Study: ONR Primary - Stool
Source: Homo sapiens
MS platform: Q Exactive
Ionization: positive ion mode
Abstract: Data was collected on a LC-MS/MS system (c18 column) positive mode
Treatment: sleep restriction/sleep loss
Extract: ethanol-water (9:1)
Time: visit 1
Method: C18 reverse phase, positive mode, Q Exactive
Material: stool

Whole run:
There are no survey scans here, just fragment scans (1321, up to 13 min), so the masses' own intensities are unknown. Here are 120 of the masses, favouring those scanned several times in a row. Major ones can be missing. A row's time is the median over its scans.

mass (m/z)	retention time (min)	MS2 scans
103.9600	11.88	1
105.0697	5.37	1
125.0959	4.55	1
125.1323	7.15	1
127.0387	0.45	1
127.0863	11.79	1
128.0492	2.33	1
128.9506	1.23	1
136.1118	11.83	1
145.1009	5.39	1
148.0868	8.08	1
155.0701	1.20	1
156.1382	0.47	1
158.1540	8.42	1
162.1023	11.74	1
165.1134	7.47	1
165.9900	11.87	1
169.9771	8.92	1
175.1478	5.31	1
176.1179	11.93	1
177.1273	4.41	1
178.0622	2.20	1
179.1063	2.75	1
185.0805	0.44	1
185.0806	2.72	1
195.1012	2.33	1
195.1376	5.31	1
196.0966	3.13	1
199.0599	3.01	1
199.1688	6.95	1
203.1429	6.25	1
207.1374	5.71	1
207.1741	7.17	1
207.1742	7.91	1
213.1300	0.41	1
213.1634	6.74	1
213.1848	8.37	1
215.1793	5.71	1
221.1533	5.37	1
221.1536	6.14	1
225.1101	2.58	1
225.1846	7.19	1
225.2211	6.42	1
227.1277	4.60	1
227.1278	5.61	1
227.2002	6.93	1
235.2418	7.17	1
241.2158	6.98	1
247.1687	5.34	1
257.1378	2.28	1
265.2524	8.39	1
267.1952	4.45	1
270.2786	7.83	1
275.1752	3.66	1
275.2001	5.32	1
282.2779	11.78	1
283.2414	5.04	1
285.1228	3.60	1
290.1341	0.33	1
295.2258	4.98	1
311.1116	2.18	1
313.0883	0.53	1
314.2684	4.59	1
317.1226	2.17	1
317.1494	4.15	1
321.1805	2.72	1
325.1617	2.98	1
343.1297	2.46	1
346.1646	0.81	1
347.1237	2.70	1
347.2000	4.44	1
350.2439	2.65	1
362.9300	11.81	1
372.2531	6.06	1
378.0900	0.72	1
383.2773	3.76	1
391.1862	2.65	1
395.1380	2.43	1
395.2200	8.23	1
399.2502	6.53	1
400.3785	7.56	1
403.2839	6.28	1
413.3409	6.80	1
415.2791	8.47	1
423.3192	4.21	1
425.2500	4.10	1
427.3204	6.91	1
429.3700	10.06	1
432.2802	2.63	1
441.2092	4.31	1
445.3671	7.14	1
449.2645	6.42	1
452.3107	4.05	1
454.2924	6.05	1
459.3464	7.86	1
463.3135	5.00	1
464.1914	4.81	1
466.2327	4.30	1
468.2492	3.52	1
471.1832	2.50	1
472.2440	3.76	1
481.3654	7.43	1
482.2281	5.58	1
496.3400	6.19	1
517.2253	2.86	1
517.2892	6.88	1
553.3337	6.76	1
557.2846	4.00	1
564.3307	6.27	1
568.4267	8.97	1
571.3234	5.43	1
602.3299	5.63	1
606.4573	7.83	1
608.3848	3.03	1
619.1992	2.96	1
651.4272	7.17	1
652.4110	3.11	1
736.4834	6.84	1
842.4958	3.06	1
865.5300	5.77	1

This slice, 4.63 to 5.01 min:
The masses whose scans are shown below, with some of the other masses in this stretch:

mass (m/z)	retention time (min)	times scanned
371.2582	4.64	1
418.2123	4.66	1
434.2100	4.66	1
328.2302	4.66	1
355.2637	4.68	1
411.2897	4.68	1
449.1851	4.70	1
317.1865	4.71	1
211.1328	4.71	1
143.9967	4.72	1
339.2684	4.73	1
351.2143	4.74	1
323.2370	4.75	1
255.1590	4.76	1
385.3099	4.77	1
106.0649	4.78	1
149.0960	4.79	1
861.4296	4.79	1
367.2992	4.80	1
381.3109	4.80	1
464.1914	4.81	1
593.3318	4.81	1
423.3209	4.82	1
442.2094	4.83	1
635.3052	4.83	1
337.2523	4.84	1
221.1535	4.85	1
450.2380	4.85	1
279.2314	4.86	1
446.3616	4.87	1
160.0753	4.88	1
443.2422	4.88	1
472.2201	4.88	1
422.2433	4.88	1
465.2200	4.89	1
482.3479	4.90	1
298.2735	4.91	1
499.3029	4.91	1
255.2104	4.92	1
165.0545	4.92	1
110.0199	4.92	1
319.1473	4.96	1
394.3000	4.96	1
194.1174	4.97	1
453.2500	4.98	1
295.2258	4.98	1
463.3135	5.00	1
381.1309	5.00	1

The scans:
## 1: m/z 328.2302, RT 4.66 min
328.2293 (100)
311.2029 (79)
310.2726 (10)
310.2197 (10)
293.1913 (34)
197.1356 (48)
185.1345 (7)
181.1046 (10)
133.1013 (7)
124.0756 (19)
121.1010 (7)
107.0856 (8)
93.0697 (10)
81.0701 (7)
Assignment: Ion formula probably C18H34NO2S+.
Peak formulas, by exact mass:
m/z 328.2293 C18H34NO2S+ precursor
m/z 311.2029 C18H31O2S+ (NH3 lost)
m/z 310.2197 C18H32NOS+ (H2O lost)
m/z 197.1356 C12H21S+
m/z 181.1046 C11H17S+
m/z 133.1013 C10H13+
m/z 124.0756 C7H10NO+
m/z 121.1010 C9H13+
m/z 107.0856 C8H11+
m/z 93.0697 C7H9+
m/z 81.0701 C6H9+

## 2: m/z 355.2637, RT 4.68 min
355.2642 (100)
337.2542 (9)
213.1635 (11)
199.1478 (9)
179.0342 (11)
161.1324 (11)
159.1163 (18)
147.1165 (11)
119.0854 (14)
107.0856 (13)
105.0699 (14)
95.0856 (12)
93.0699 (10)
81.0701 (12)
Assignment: Ion C24H35O2+, likely [M+H-2H2O]+ of C24H38O4; structure open. Likely class: Steroids and steroid derivatives.
Ranked candidates for C24H38O4 [M+H-2H2O]+:
19% Apocholic acid, CC(CCC(=O)O)C1CCC2=C3CCC4CC(O)CCC4(C)C3CC(O)C21C
11% CC(CCC(=O)O)C1CCC2C3C(O)CC4CCC=CC4(C)C3CC(O)C12C
70% something else
Peak formulas, by exact mass:
m/z 355.2642 C24H35O2+ precursor
m/z 213.1635 C16H21+
m/z 199.1478 C15H19+
m/z 161.1324 C12H17+
m/z 159.1163 C12H15+
m/z 147.1165 C11H15+
m/z 119.0854 C9H11+
m/z 107.0856 C8H11+
m/z 105.0699 C8H9+
m/z 95.0856 C7H11+
m/z 93.0699 C7H9+
m/z 81.0701 C6H9+

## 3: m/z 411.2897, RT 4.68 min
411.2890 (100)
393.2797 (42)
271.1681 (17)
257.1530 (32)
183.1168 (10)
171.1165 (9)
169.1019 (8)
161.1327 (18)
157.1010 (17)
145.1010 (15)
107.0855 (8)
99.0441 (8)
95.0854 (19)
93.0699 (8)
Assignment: The ion is C27H39O3+.
Peak formulas, by exact mass:
m/z 411.2890 C27H39O3+ precursor
m/z 393.2797 C27H37O2+ (H2O lost)
m/z 271.1681 C18H23O2+
m/z 257.1530 C17H21O2+
m/z 183.1168 C14H15+
m/z 171.1165 C13H15+
m/z 169.1019 C13H13+
m/z 161.1327 C12H17+
m/z 157.1010 C12H13+
m/z 145.1010 C11H13+
m/z 107.0855 C8H11+
m/z 99.0441 C5H7O2+
m/z 95.0854 C7H11+
m/z 93.0699 C7H9+

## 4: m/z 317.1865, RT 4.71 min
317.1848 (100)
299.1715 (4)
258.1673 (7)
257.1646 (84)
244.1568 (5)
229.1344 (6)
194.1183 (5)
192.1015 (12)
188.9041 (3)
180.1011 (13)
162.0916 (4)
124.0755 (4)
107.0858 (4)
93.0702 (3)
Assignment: Ion C18H25N2O3+, likely [M+H]+ of C18H24N2O3; structure open. Likely class: Tetrapyrroles and derivatives.
Peak formulas, by exact mass:
m/z 317.1848 C18H25N2O3+ precursor
m/z 257.1646 C16H21N2O+ (C2H4O2 lost)
m/z 229.1344 C14H17N2O+ (C4H8O2 lost)
m/z 194.1183 C11H16NO2+
m/z 192.1015 C11H14NO2+
m/z 180.1011 C10H14NO2+
m/z 162.0916 C10H12NO+
m/z 124.0755 C7H10NO+
m/z 107.0858 C8H11+

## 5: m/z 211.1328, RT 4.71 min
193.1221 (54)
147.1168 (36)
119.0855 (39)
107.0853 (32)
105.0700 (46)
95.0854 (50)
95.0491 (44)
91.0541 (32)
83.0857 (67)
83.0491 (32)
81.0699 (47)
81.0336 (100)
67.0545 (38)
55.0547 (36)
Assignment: The ion is C12H19O3+.
Ranked candidates for C12H18O3 [M+H]+:
47% 2-furan-octanoic acid, O=C(O)CCCCCCCc1ccco1
53% something else
Peak formulas, by exact mass:
m/z 193.1221 C12H17O2+ (H2O lost)
m/z 147.1168 C11H15+ (CH2O2 + H2O lost)
m/z 119.0855 C9H11+ (C3H8O3 lost)
m/z 107.0853 C8H11+
m/z 105.0700 C8H9+
m/z 95.0854 C7H11+
m/z 95.0491 C6H7O+
m/z 91.0541 C7H7+
m/z 83.0857 C6H11+
m/z 83.0491 C5H7O+
m/z 81.0699 C6H9+
m/z 81.0336 C5H5O+
m/z 67.0545 C5H7+
m/z 55.0547 C4H7+

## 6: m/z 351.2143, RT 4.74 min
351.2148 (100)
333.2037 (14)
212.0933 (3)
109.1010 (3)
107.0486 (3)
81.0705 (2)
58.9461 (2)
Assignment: Neutral losses: H2O to 333.2037. Small ions: 109.1010 C8H13+. Tentative formulas, best first: C18H32NaO5+ 0.33. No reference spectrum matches.

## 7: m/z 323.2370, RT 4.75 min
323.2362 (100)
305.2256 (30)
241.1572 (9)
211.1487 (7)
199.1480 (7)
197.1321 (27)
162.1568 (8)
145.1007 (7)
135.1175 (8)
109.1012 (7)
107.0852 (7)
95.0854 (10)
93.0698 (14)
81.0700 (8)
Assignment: The ion is best explained as C23H31O+.
Peak formulas, by exact mass:
m/z 323.2362 C23H31O+ precursor
m/z 305.2256 C23H29+ (H2O lost)
m/z 211.1487 C16H19+
m/z 199.1480 C15H19+
m/z 197.1321 C15H17+
m/z 145.1007 C11H13+
m/z 135.1175 C10H15+
m/z 109.1012 C8H13+
m/z 107.0852 C8H11+
m/z 95.0854 C7H11+
m/z 93.0698 C7H9+
m/z 81.0700 C6H9+

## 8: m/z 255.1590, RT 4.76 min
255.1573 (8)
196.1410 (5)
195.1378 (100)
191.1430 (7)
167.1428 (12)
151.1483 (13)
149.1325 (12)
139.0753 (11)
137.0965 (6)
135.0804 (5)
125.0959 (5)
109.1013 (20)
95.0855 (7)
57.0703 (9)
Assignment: Ion C14H23O4+, likely [M+H]+ of C14H22O4; structure open.
Peak formulas, by exact mass:
m/z 255.1573 C14H23O4+ precursor
m/z 195.1378 C12H19O2+ (C2H4O2 lost)
m/z 191.1430 C13H19O+ (CH2O2 + H2O lost)
m/z 167.1428 C11H19O+ (C3H4O3 lost)
m/z 151.1483 C11H19+
m/z 149.1325 C11H17+
m/z 139.0753 C8H11O2+
m/z 137.0965 C9H13O+
m/z 135.0804 C9H11O+
m/z 125.0959 C8H13O+
m/z 109.1013 C8H13+
m/z 95.0855 C7H11+
m/z 57.0703 C4H9+

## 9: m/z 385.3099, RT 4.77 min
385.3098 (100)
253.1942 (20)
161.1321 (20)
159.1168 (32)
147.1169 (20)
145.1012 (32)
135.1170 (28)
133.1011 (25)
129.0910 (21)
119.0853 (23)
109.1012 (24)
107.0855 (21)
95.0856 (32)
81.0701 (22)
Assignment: The ion is C26H41O2+.
Peak formulas, by exact mass:
m/z 385.3098 C26H41O2+ precursor
m/z 253.1942 C19H25+
m/z 161.1321 C12H17+
m/z 159.1168 C12H15+
m/z 147.1169 C11H15+
m/z 145.1012 C11H13+
m/z 135.1170 C10H15+
m/z 133.1011 C10H13+
m/z 129.0910 C7H13O2+
m/z 119.0853 C9H11+
m/z 109.1012 C8H13+
m/z 107.0855 C8H11+
m/z 95.0856 C7H11+
m/z 81.0701 C6H9+

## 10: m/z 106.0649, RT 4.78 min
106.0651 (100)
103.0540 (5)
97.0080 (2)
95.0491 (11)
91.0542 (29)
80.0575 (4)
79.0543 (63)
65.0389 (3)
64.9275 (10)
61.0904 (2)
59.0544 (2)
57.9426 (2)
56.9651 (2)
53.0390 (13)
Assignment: The ion is C7H8N+.
Peak formulas, by exact mass:
m/z 106.0651 C7H8N+ precursor
m/z 79.0543 C6H7+ (HCN lost)
m/z 65.0389 C5H5+ (C2H3N lost)
m/z 53.0390 C4H5+ (C3H3N lost)

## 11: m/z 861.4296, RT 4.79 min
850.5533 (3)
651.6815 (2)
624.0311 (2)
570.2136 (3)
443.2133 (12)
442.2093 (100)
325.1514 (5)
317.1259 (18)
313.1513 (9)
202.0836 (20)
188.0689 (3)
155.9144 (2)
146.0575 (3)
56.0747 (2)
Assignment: Ion formula probably C50H58N6NaO6+.
Peak formulas, by exact mass:
m/z 317.1259 C18H18N2NaO2+
m/z 202.0836 C10H13NNaO2+

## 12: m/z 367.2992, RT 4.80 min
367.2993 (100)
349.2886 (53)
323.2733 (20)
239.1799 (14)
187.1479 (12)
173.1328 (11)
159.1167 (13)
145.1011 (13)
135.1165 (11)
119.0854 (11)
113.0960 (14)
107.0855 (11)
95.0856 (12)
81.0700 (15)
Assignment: The ion is C26H39O+. Likely class: Steroids and steroid derivatives.
Peak formulas, by exact mass:
m/z 367.2993 C26H39O+ precursor
m/z 349.2886 C26H37+ (H2O lost)
m/z 323.2733 C24H35+ (C2H4O lost)
m/z 239.1799 C18H23+
m/z 187.1479 C14H19+
m/z 173.1328 C13H17+
m/z 159.1167 C12H15+
m/z 145.1011 C11H13+
m/z 135.1165 C10H15+
m/z 119.0854 C9H11+
m/z 113.0960 C7H13O+
m/z 107.0855 C8H11+
m/z 95.0856 C7H11+
m/z 81.0700 C6H9+

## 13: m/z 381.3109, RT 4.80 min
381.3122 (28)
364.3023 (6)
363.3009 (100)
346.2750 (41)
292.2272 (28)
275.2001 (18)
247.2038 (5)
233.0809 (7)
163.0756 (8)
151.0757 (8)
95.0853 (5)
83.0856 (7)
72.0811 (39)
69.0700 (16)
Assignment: Ion C22H41N2O3+, likely [M+H]+ of C22H40N2O3; structure open.
Peak formulas, by exact mass:
m/z 381.3122 C22H41N2O3+ precursor
m/z 363.3009 C22H39N2O2+ (H2O lost)
m/z 346.2750 C22H36NO2+ (H2O + NH3 lost)
m/z 292.2272 C18H30NO2+ (C4H11NO lost)
m/z 163.0756 C10H11O2+
m/z 151.0757 C9H11O2+
m/z 95.0853 C7H11+
m/z 83.0856 C6H11+
m/z 72.0811 C4H10N+
m/z 69.0700 C5H9+

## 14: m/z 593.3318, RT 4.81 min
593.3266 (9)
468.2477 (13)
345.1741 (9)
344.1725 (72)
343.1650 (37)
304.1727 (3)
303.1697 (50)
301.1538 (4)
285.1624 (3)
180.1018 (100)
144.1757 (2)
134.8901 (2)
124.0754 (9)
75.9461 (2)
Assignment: [M+H]+ of C33H44N4O6; best candidate, uncertain: Urobilinogen, CCC1=C(C)C(Cc2[nH]c(Cc3[nH]c(CC4NC(=O)C(C)=C4CC)c(C)c3CCC(=O)O)c(CCC(=O)O)c2C)NC1=O. Likely class: Tetrapyrroles and derivatives.
Ranked candidates for C33H44N4O6 [M+H]+:
62% Urobilinogen, CCC1=C(C)C(Cc2[nH]c(Cc3[nH]c(CC4NC(=O)C(C)=C4CC)c(C)c3CCC(=O)O)c(CCC(=O)O)c2C)NC1=O
6% CCC1=C(C)C(Cc2[nH]c(Cc3[nH]c(CC4NC(=O)C(CC)=C4C)c(C)c3CCC(=O)O)c(CCC(=O)O)c2C)NC1=O
32% something else
Peak formulas, by exact mass:
m/z 593.3266 C33H45N4O6+ precursor
m/z 468.2477 C26H34N3O5+
m/z 344.1725 C19H24N2O4+•
m/z 343.1650 C19H23N2O4+
m/z 303.1697 C17H23N2O3+
m/z 180.1018 C10H14NO2+
m/z 124.0754 C7H10NO+

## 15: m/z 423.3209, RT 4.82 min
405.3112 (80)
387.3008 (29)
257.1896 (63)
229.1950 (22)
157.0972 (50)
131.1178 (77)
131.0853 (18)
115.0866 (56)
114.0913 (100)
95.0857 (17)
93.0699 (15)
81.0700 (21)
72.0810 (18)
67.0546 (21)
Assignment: Ion C24H43N2O4+, likely [M+H]+ of C24H42N2O4; structure open.
Peak formulas, by exact mass:
m/z 405.3112 C24H41N2O3+ (H2O lost)
m/z 387.3008 C24H39N2O2+ (2 H2O lost)
m/z 229.1950 C17H25+
m/z 157.0972 C7H13N2O2+
m/z 131.1178 C6H15N2O+
m/z 131.0853 C10H11+
m/z 115.0866 C5H11N2O+
m/z 114.0913 C6H12NO+
m/z 95.0857 C7H11+
m/z 93.0699 C7H9+
m/z 81.0700 C6H9+
m/z 72.0810 C4H10N+
m/z 67.0546 C5H7+

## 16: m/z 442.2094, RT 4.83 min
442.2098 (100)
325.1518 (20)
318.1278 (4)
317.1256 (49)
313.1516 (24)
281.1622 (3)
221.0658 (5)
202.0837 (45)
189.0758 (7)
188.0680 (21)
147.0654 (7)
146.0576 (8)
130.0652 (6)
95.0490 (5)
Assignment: Ion C25H29N3NaO3+, likely [M+Na]+ of C25H29N3O3; structure open.
Peak formulas, by exact mass:
m/z 442.2098 C25H29N3NaO3+ precursor
m/z 325.1518 C17H22N2NaO3+
m/z 317.1256 C18H18N2NaO2+
m/z 313.1516 C16H22N2NaO3+
m/z 281.1622 C16H22N2NaO+
m/z 202.0837 C10H13NNaO2+
m/z 189.0758 C9H12NNaO2+•
m/z 188.0680 C9H11NNaO2+
m/z 146.0576 C7H9NNaO+
m/z 130.0652 C9H8N+
m/z 95.0490 C6H7O+

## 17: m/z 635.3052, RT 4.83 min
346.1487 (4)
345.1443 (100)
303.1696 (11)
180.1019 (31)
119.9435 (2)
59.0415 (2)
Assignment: Ion C34H43N4O8+, likely [M+H]+ of C34H42N4O8; structure open. Likely class: Tetrapyrroles and derivatives.
Peak formulas, by exact mass:
m/z 345.1443 C18H21N2O5+
m/z 303.1696 C17H23N2O3+
m/z 180.1019 C10H14NO2+

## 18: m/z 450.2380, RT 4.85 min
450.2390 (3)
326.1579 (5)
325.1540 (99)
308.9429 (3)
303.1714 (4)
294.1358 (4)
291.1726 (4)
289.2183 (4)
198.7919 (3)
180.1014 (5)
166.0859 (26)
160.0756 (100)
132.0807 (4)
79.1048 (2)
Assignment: Tentative formulas, best first: C26H32N3O4+ 0.86. Top candidate: [M+H]+ of C26H31N3O4. Assuming C26H32N3O4+: peaks explained: 325.1540 C19H21N2O3+, 180.1014 C10H14NO2+, 166.0859 C9H12NO2+, 160.0756 C10H10NO+. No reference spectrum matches.

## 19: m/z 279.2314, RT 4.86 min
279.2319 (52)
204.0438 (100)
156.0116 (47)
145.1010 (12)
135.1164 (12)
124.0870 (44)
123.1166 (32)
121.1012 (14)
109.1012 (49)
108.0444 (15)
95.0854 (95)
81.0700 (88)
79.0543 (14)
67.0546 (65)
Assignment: The ion is C18H31O2+. Likely class: Fatty Acyls.
Peak formulas, by exact mass:
m/z 279.2319 C18H31O2+ precursor
m/z 145.1010 C11H13+
m/z 135.1164 C10H15+
m/z 123.1166 C9H15+
m/z 121.1012 C9H13+
m/z 109.1012 C8H13+
m/z 95.0854 C7H11+
m/z 81.0700 C6H9+
m/z 79.0543 C6H7+
m/z 67.0546 C5H7+

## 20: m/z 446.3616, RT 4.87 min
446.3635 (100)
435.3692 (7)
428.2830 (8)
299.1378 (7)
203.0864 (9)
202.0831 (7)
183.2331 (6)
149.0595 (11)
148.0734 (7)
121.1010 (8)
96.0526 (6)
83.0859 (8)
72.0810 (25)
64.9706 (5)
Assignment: The ion is C28H48NO3+.

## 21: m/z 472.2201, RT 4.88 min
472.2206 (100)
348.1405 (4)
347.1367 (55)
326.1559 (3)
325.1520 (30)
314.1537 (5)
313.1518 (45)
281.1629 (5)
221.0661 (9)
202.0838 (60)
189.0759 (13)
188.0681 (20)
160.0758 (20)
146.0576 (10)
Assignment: Ion formula probably C26H31N3NaO4+.
Peak formulas, by exact mass:
m/z 472.2206 C26H31N3NaO4+ precursor
m/z 347.1367 C19H20N2NaO3+
m/z 325.1520 C17H22N2NaO3+
m/z 313.1518 C16H22N2NaO3+
m/z 281.1629 C16H22N2NaO+
m/z 221.0661 C9H12NNaO4+•
m/z 202.0838 C10H13NNaO2+
m/z 189.0759 C9H12NNaO2+•
m/z 188.0681 C9H11NNaO2+
m/z 160.0758 C10H10NO+
m/z 146.0576 C7H9NNaO+

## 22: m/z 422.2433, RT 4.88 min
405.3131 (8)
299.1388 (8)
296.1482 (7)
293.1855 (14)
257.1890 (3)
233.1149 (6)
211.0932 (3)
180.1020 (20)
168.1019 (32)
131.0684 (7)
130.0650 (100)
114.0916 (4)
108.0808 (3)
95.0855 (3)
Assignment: Ion C25H32N3O3+, likely [M+H]+ of C25H31N3O3; structure open.
Peak formulas, by exact mass:
m/z 299.1388 C17H19N2O3+
m/z 293.1855 C16H25N2O3+
m/z 180.1020 C10H14NO2+
m/z 168.1019 C9H14NO2+
m/z 130.0650 C9H8N+

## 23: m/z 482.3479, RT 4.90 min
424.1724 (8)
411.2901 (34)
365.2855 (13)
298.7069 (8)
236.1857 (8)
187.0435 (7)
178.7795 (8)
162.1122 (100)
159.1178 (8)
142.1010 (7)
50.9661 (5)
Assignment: The ion is C27H48NO6+. Likely class: Steroids and steroid derivatives. A better scan would help confirm this.
Peak formulas, by exact mass:
m/z 411.2901 C27H39O3+
m/z 236.1857 C11H26NO4+
m/z 162.1122 C7H16NO3+

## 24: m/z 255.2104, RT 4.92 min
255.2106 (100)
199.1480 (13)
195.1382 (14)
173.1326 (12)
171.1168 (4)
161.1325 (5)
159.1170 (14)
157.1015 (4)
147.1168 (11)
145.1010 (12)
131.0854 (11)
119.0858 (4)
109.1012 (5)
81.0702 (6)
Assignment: The ion is C19H27+.
Peak formulas, by exact mass:
m/z 255.2106 C19H27+ precursor
m/z 199.1480 C15H19+ (C4H8 lost)
m/z 173.1326 C13H17+ (C6H10 lost)
m/z 171.1168 C13H15+ (C6H12 lost)
m/z 161.1325 C12H17+ (C7H10 lost)
m/z 159.1170 C12H15+ (C7H12 lost)
m/z 157.1015 C12H13+ (C7H14 lost)
m/z 147.1168 C11H15+
m/z 145.1010 C11H13+
m/z 131.0854 C10H11+
m/z 119.0858 C9H11+
m/z 109.1012 C8H13+
m/z 81.0702 C6H9+

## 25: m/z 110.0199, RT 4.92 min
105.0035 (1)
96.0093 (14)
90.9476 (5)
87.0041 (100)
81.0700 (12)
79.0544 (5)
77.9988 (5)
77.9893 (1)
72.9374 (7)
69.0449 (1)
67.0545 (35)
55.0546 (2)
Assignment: Reads as inorganic or metal-containing ion. A better scan would help confirm this.

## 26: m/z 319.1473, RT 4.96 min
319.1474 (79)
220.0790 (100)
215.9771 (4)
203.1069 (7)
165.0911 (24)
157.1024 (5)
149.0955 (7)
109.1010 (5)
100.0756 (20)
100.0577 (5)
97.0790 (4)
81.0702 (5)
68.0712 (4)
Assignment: Ion formula probably C17H23N2O2S+.
Peak formulas, by exact mass:
m/z 319.1474 C17H23N2O2S+ precursor
m/z 220.0790 C12H14NOS+ (C5H9NO lost)
m/z 203.1069 C13H15O2+
m/z 165.0911 C10H13O2+
m/z 149.0955 C10H13O+
m/z 109.1010 C8H13+
m/z 100.0756 C5H10NO+
m/z 81.0702 C6H9+

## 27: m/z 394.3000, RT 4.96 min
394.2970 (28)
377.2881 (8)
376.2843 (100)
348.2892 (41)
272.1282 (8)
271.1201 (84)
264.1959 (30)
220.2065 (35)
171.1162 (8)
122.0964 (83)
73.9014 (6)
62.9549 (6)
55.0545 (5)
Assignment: Small ions: 171.1162 C13H15+, 122.0964 C8H12N+, 55.0545 C4H7+. Formula: undetermined. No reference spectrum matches.

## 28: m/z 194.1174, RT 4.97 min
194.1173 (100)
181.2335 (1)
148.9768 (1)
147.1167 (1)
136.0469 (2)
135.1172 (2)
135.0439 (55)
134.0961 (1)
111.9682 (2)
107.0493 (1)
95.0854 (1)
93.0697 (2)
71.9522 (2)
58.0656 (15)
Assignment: Ion C11H16NO2+, likely [M]+ of C11H16NO2; structure open.
Ranked candidates for C11H16NO2 [M]+:
53% (4-carboxyphenyl)methyl-trimethylazanium, C[N+](C)(C)Cc1ccc(C(=O)O)cc1
6% (3-carboxyphenyl)methyl-trimethylazanium, C[N+](C)(C)Cc1cccc(C(=O)O)c1
41% something else
Peak formulas, by exact mass:
m/z 194.1173 C11H16NO2+ precursor
m/z 135.0439 C8H7O2+ (C3H9N lost)
m/z 58.0656 C3H8N+

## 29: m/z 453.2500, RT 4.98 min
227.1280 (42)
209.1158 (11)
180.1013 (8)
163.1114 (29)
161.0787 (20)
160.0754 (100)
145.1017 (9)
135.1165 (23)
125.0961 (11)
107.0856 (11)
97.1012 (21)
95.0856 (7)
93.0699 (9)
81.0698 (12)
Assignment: Small ions: 163.1114 C11H15O+, 145.1017 C11H13+, 135.1165 C10H15+, 125.0961 C8H13O+, 107.0856 C8H11+, 97.1012 C7H13+, 95.0856 C7H11+, 93.0699 C7H9+, 81.0698 C6H9+. Formula: undetermined. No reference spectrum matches.

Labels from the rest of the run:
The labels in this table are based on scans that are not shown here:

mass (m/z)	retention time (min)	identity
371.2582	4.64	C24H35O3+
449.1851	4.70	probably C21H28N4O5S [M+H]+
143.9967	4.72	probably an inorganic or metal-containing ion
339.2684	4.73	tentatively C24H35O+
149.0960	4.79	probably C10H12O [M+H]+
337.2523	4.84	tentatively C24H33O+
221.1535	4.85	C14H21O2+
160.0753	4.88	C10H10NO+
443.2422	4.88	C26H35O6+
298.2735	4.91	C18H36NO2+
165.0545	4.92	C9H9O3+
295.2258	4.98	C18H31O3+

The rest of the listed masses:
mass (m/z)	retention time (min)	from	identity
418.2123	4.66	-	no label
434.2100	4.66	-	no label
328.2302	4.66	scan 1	tentatively C18H34NO2S+
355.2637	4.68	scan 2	probably C24H38O4 [M+H-2H2O]+
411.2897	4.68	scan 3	C27H39O3+
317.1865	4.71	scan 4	probably C18H24N2O3 [M+H]+
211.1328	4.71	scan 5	C12H19O3+
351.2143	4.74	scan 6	no label
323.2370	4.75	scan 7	C23H31O+
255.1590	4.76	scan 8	probably C14H22O4 [M+H]+
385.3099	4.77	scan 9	C26H41O2+
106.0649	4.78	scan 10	C7H8N+
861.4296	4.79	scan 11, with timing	probably [2M+Na]+ of the molecule that gives 442.2094 (C25H29N3O3)
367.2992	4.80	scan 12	C26H39O+
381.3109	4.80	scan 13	probably C22H40N2O3 [M+H]+
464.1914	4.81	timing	probably [M+2Na-H]+ of the molecule that gives 442.2094 (C25H29N3O3)
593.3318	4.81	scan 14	tentatively Urobilinogen, C33H44N4O6 [M+H]+
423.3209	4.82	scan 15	probably C24H42N2O4 [M+H]+
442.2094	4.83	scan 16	probably C25H29N3O3 [M+Na]+
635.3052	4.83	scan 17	probably C34H42N4O8 [M+H]+
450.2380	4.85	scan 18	no label
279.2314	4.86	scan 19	C18H31O2+
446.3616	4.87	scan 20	probably C28H48NO3+
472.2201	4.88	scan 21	tentatively C26H31N3NaO4+
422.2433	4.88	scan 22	probably C25H31N3O3 [M+H]+
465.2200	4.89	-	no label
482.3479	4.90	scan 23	probably C27H48NO6+
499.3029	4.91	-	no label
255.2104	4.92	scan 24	C19H27+
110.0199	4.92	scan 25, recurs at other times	probably an inorganic or metal-containing ion (perhaps background, or a peak's tail)
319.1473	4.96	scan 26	tentatively C17H23N2O2S+
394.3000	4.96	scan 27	no label
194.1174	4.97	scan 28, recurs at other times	probably C11H16NO2 [M]+ (perhaps background, or a peak's tail)
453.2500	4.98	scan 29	no label
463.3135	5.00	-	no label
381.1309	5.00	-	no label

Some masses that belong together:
- At 4.83 min, 3 masses probably come from one molecule, C25H29N3O3: 442.2094 [M+Na]+, 464.1914 [M+2Na-H]+ and 861.4296 [2M+Na]+.